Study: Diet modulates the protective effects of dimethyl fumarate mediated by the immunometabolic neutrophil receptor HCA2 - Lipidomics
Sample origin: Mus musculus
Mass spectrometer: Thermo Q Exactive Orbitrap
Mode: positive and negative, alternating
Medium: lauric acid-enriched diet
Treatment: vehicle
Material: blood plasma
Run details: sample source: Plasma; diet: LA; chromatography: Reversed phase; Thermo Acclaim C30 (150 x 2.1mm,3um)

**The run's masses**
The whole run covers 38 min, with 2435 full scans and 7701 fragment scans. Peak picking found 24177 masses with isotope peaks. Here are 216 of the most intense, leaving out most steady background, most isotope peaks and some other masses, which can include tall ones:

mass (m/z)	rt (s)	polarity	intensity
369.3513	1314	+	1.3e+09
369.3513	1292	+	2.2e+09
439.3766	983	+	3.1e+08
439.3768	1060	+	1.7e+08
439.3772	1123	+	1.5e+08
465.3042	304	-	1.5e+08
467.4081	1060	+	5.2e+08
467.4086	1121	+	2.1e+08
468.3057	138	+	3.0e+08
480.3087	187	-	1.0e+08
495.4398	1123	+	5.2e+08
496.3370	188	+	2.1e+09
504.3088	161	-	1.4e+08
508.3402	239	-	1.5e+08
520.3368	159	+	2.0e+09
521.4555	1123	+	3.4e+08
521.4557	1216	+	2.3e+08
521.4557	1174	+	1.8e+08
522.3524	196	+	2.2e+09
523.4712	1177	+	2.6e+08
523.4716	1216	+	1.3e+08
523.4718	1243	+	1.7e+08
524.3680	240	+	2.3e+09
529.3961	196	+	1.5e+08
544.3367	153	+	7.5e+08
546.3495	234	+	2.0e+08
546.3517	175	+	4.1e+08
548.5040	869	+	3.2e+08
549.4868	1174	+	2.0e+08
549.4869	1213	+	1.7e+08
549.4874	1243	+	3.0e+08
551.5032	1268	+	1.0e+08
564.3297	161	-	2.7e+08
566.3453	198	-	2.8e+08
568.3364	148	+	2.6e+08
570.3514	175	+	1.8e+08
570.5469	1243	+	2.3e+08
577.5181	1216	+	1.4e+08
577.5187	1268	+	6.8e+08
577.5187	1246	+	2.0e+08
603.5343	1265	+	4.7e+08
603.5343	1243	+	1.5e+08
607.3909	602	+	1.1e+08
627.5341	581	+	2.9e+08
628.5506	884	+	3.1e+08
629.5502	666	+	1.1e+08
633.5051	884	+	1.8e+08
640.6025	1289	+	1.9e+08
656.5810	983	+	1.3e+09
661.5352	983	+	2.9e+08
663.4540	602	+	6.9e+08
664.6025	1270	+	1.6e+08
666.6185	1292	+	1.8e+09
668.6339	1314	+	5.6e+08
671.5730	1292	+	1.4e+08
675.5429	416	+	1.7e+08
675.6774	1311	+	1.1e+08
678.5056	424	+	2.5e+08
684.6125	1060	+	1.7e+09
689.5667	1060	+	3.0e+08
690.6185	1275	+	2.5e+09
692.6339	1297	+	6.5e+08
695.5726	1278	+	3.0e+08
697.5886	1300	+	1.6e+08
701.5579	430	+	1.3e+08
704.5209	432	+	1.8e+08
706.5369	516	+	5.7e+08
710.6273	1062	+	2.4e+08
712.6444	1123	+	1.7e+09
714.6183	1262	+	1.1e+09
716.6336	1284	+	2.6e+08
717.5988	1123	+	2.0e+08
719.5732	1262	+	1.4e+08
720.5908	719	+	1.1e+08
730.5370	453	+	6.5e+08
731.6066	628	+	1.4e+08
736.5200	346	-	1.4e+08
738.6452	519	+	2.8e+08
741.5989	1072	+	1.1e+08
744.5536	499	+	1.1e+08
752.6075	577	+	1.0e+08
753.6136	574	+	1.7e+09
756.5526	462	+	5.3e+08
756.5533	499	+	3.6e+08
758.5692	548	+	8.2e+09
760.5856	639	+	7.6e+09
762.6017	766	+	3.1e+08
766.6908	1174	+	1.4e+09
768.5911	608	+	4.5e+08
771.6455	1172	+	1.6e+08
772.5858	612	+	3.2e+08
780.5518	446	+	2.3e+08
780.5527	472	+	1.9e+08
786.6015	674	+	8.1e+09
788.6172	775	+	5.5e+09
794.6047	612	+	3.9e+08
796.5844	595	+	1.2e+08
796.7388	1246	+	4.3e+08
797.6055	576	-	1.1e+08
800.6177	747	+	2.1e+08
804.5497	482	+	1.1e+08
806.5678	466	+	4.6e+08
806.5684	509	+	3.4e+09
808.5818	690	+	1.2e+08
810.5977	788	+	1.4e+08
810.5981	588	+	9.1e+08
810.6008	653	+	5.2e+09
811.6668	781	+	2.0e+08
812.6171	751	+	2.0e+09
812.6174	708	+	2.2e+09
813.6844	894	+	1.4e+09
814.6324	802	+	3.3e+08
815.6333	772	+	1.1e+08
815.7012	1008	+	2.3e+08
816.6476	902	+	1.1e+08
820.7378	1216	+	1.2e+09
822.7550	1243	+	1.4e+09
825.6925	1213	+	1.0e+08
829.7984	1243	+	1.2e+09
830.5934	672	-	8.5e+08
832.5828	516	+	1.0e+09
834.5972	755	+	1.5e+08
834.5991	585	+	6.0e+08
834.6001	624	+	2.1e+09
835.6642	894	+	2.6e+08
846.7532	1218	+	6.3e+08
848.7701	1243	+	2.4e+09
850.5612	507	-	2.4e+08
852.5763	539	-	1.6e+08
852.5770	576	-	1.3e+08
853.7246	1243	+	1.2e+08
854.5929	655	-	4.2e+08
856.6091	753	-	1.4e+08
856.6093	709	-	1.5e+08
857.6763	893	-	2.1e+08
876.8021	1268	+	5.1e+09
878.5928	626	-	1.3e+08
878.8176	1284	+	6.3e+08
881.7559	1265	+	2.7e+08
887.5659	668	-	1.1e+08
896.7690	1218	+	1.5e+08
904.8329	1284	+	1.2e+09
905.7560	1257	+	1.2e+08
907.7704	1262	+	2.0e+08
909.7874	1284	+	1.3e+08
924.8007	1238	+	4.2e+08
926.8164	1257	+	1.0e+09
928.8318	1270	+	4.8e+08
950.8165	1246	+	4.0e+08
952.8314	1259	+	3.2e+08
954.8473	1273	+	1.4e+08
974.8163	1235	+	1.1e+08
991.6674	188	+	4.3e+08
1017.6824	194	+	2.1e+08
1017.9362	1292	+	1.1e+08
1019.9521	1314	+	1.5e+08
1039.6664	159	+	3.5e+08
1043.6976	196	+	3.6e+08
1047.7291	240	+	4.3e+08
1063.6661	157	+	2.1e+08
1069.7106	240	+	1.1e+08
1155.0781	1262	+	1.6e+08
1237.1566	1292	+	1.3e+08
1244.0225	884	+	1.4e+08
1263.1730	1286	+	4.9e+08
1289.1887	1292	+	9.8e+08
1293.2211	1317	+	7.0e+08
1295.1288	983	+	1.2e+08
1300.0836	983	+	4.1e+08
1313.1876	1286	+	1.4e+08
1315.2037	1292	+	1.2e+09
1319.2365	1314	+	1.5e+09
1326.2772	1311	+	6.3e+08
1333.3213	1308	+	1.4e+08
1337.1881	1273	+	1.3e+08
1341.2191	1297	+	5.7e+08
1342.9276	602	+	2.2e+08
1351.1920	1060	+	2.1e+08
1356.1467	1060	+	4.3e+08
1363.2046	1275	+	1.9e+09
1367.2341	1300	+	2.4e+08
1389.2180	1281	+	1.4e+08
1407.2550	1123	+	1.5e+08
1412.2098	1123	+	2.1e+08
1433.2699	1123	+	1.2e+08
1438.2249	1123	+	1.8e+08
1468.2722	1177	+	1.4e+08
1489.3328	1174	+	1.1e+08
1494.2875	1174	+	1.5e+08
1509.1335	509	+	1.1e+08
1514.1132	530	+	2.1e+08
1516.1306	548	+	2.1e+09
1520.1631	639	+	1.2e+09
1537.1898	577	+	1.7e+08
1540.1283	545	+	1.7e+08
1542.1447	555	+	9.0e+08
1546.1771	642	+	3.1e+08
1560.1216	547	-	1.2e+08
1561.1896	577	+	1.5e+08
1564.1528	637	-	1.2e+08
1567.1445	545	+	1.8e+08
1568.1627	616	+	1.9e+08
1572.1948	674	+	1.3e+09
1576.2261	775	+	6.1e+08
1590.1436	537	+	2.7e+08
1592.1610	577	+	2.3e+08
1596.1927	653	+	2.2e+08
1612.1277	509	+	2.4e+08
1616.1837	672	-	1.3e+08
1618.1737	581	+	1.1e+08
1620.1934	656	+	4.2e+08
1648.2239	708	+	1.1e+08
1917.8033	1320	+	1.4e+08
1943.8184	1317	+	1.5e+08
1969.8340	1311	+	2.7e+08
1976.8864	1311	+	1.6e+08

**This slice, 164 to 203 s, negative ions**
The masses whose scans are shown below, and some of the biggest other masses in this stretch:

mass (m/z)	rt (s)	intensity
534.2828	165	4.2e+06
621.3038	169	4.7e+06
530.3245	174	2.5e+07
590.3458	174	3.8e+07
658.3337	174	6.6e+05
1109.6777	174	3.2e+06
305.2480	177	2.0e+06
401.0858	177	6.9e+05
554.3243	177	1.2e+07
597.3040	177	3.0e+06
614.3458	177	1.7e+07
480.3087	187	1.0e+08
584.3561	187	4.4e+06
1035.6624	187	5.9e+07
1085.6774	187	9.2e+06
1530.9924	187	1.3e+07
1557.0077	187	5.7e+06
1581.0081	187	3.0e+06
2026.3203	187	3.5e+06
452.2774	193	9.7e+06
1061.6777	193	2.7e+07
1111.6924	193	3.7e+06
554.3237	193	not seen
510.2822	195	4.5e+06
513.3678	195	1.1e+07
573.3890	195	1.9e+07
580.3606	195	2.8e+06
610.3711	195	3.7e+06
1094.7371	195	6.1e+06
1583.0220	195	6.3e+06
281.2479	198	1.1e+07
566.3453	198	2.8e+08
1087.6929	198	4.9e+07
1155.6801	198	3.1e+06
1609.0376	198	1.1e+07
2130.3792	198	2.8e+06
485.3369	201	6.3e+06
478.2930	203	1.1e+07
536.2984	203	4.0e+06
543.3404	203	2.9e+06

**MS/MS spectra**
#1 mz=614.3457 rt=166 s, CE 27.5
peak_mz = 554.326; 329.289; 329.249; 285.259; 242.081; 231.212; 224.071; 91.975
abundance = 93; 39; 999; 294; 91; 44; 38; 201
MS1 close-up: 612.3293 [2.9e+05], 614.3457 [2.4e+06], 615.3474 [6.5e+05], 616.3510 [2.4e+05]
lysophosphatidylcholine; LPC 22:5; C30H52NO7P; [M+HCOO]-.
Assigned peaks:
  231.212 C17H27-
  242.081 C7H17NO6P-
  285.259 C21H33-
  329.249 C22H33O2-
  554.326 C29H49NO7P- (loss of C2H4O2)

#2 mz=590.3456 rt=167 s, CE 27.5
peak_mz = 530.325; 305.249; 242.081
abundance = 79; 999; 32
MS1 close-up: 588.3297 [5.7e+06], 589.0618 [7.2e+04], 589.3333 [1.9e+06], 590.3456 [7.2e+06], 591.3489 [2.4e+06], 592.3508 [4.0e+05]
lysophosphatidylcholine; LPC 20:3; C28H52NO7P; [M+HCOO]-. The chain is known only by its carbons and double bonds.
Assigned peaks:
  305.249 C20H33O2-
  530.325 C27H49NO7P- (loss of C2H4O2)

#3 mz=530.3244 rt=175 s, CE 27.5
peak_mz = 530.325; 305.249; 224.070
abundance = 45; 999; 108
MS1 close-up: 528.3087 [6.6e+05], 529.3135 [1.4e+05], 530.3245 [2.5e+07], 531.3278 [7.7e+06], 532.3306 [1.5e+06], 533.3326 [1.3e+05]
Ion C27H49NO7P-, likely [M-H]- of C27H50NO7P; structure open. Confidence 0.96. Likely class: Glycerophospholipids.
Structure candidates for C27H50NO7P [M-H]-, most likely first:
  12% CCCCCCCCC=CCC=CCC=CCCCC(=O)OCC(O)COP(=O)(O)OCCN(C)C (in silico)
  88% not listed
Assigned peaks:
  224.070 C7H15NO5P-
  305.249 C20H33O2-
  530.325 precursor

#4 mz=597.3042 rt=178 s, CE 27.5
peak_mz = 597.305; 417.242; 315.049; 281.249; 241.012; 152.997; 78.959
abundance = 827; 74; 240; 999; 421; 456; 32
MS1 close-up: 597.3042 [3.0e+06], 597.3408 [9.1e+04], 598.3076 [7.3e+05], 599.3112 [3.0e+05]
Fragments are those of a lysophosphatidylinositol. Mass fits LPI 18:1, C27H51O12P, as [M-H]-. The chain is known only by its carbons and double bonds.
Assigned peaks:
  152.997 C3H6O5P-
  241.012 C6H10O8P-
  281.249 C18H33O2-
  417.242 C21H38O6P- (loss of C6H12O6)
  597.305 precursor

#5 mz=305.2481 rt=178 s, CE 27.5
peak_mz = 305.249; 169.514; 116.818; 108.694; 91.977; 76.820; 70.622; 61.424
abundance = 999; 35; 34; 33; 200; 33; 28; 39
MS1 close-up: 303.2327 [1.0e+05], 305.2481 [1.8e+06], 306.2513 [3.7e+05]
Appears at about the same time as scan 2, which has this ion among its fragments, so it may be a piece broken off in the ion source. Without that clue: Composition C20H33O2-; not identified further. Possibly formed in the source.

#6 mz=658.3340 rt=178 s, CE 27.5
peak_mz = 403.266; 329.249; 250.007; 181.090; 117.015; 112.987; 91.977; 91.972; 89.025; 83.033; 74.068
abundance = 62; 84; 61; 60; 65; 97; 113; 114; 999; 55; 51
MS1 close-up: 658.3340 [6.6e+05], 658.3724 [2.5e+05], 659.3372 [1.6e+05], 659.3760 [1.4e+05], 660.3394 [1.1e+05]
Appears at about the same time as scan 2, and the two masses fit one molecule, C28H52NO7P, as [M+HCOO]- there and [M+HCOO+HCOONa]- here. So this ion is probably C30H54NNaO11P-.
Assigned peaks:
  89.025 C3H5O3-
  112.987 C2H2NaO4-

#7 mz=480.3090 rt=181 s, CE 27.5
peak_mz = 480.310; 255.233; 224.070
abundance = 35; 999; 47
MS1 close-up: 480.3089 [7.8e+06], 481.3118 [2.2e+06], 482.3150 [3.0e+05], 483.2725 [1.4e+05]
Ion C23H47NO7P-, likely [M-H]- of C23H48NO7P; structure open. Confidence 0.99.
Assigned peaks:
  224.070 C7H15NO5P-
  255.233 C16H31O2-
  480.310 precursor

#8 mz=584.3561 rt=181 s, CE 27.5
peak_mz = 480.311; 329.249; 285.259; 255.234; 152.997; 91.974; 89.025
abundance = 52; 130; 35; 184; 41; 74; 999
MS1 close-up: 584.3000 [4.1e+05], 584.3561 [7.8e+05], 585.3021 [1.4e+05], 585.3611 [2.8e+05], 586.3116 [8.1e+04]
Best ion formula, uncertain: C27H55NO10P-. This ion alone may not settle the call. Confidence 0.81.
Assigned peaks:
  89.025 C3H5O3-
  152.997 C3H6O5P-
  255.234 C16H31O2-
  480.311 C23H47NO7P- (loss of C4H8O3)

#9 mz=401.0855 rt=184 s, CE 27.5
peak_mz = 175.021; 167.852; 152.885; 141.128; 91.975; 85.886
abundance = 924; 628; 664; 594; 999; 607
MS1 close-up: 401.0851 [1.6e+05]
Likely inorganic or metal-containing ion. Confidence 0.65.

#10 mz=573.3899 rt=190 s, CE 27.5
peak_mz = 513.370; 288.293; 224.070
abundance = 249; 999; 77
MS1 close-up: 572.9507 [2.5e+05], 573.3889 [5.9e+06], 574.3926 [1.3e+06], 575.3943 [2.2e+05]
Ranked ion formulas (unconfirmed): C33H53N2O6-, score 0.36. Mass differences fit C2H4O2 to 513.370.

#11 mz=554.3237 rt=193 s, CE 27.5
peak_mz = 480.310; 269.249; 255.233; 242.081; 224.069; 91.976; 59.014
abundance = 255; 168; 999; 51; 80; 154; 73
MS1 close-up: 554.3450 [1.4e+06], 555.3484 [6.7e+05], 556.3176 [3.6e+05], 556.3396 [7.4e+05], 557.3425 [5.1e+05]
Best ion formula, uncertain: C29H49NO7P-. This ion alone may not settle the call. Confidence 0.72.
Assigned peaks:
  59.014 C2H3O2-
  224.069 C7H15NO5P-
  242.081 C7H17NO6P-
  255.233 C16H31O2-
  269.249 C17H33O2-

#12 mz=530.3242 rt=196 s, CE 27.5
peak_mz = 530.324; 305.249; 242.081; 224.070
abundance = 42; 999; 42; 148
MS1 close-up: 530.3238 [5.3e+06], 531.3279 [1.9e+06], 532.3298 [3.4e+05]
Ion C27H49NO7P-, likely [M-H]- of C27H50NO7P; structure open. Confidence 0.96.
Structure candidates for C27H50NO7P [M-H]-, most likely first:
  12% CCCCCCCCC=CCC=CCC=CCCCC(=O)OCC(O)COP(=O)(O)OCCN(C)C (in silico)
  88% not listed
Assigned peaks:
  224.070 C7H15NO5P-
  305.249 C20H33O2-
  530.324 precursor

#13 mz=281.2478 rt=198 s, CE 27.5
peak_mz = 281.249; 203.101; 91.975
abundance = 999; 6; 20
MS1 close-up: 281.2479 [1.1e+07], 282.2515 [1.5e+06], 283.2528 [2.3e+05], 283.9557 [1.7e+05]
Best ion formula, uncertain: C18H33O2-. This scan alone may not settle the call.

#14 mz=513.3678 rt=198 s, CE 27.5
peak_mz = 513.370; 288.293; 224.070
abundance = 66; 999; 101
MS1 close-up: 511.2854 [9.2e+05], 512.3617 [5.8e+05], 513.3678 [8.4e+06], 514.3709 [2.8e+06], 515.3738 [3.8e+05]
Ranked ion formulas (unconfirmed): C24H54N2O7P-, score 0.36.

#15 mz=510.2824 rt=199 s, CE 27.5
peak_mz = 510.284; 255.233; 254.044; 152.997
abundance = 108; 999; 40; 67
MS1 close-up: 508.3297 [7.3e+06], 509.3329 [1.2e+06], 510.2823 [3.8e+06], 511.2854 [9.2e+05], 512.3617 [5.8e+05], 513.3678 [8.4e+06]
Ion C23H45NO9P-, likely [M-H]- of C23H46NO9P; structure open. Confidence 0.89.
Structure candidates for C23H46NO9P [M-H]-, most likely first:
  16% CCCCCCCCCCCCCCCC(=O)OCC(O)COP(=O)(O)OCC(N)C(=O)OC (in silico)
  3% CCCCCCCCCCCCCCCC(=O)OCC(COP(=O)(O)OCC(N)C(=O)O)OC (in silico)
  81% not listed
Assigned peaks:
  152.997 C3H6O5P-
  254.044 C7H13NO7P-
  255.233 C16H31O2-
  510.284 precursor

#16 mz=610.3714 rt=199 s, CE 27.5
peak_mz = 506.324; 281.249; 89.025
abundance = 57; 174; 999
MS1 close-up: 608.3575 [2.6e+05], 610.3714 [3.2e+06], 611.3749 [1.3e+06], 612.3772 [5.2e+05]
Ranked ion formulas (unconfirmed): C29H57NO10P-, score 0.53. Under C29H57NO10P-: fragments: 506.324 C25H49NO7P-, 281.249 C18H33O2-, 89.025 C3H5O3-.

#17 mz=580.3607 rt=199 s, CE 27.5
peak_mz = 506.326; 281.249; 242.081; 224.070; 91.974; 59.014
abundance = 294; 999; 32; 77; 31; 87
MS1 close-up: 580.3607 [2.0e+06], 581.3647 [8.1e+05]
Tentatively the lipid LPC 18:1 (C26H52NO7P, [M+CH3COO]-). Confidence 0.57.
Assigned peaks:
  59.014 C2H3O2-
  224.070 C7H15NO5P-
  281.249 C18H33O2-
  506.326 C25H49NO7P- (loss of C3H6O2)

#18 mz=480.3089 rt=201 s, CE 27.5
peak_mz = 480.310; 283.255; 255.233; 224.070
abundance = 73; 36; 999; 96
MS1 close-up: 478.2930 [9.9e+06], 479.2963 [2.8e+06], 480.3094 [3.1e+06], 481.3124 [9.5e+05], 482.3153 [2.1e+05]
Ion C23H47NO7P-, likely [M-H]- of C23H48NO7P; structure open. Confidence 0.99.
Assigned peaks:
  224.070 C7H15NO5P-
  255.233 C16H31O2-
  480.310 precursor

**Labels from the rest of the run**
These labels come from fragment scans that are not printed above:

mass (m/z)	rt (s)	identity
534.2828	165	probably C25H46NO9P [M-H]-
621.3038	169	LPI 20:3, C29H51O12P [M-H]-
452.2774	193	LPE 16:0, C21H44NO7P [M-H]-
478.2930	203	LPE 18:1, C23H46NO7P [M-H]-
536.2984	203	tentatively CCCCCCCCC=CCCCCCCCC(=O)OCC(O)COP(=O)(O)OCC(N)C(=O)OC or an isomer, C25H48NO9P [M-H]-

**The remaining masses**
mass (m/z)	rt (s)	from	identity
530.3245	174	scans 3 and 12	probably C27H50NO7P [M-H]-
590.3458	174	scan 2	LPC 20:3, C28H52NO7P [M+HCOO]-
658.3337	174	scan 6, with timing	probably [M+HCOO+HCOONa]- of the molecule that gives 590.3458 (LPC 20:3)
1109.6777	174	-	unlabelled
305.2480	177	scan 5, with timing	C20H33O2-, probably an in-source fragment of the molecule that gives 590.3458 (LPC 20:3)
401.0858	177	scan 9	probably an inorganic or metal-containing ion
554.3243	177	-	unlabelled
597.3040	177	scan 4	LPI 18:1, C27H51O12P [M-H]-
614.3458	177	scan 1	LPC 22:5, C30H52NO7P [M+HCOO]-
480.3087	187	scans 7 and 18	probably C23H48NO7P [M-H]-
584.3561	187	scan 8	tentatively C27H55NO10P-
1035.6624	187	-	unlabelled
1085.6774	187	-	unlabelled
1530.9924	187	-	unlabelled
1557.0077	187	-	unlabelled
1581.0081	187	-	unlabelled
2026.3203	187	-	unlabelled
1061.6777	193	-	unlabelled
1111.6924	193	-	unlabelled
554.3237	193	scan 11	tentatively C29H49NO7P- (not in the survey scan, so doubtful)
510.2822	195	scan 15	probably C23H46NO9P [M-H]-
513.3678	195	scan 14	unlabelled
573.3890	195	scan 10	unlabelled
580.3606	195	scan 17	tentatively LPC 18:1, C26H52NO7P [M+CH3COO]-
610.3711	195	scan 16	unlabelled
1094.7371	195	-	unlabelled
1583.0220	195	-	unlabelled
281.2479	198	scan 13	tentatively C18H33O2-
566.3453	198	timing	probably [M+HCOO]- of the molecule that gives 580.3606 (tentatively LPC 18:1)
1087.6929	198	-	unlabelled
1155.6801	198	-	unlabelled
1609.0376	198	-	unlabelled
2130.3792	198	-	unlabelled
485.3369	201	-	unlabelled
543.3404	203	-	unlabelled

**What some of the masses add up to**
- At 174 s, 3 masses probably come from one molecule, LPC 20:3 (C28H52NO7P): 590.3458 [M+HCOO]-, 658.3337 [M+HCOO+HCOONa]- and 305.2480 fragment.
- At 195 s, 2 masses probably come from one molecule, tentatively LPC 18:1 (C26H52NO7P): 580.3606 [M+CH3COO]- and 566.3453 [M+HCOO]-.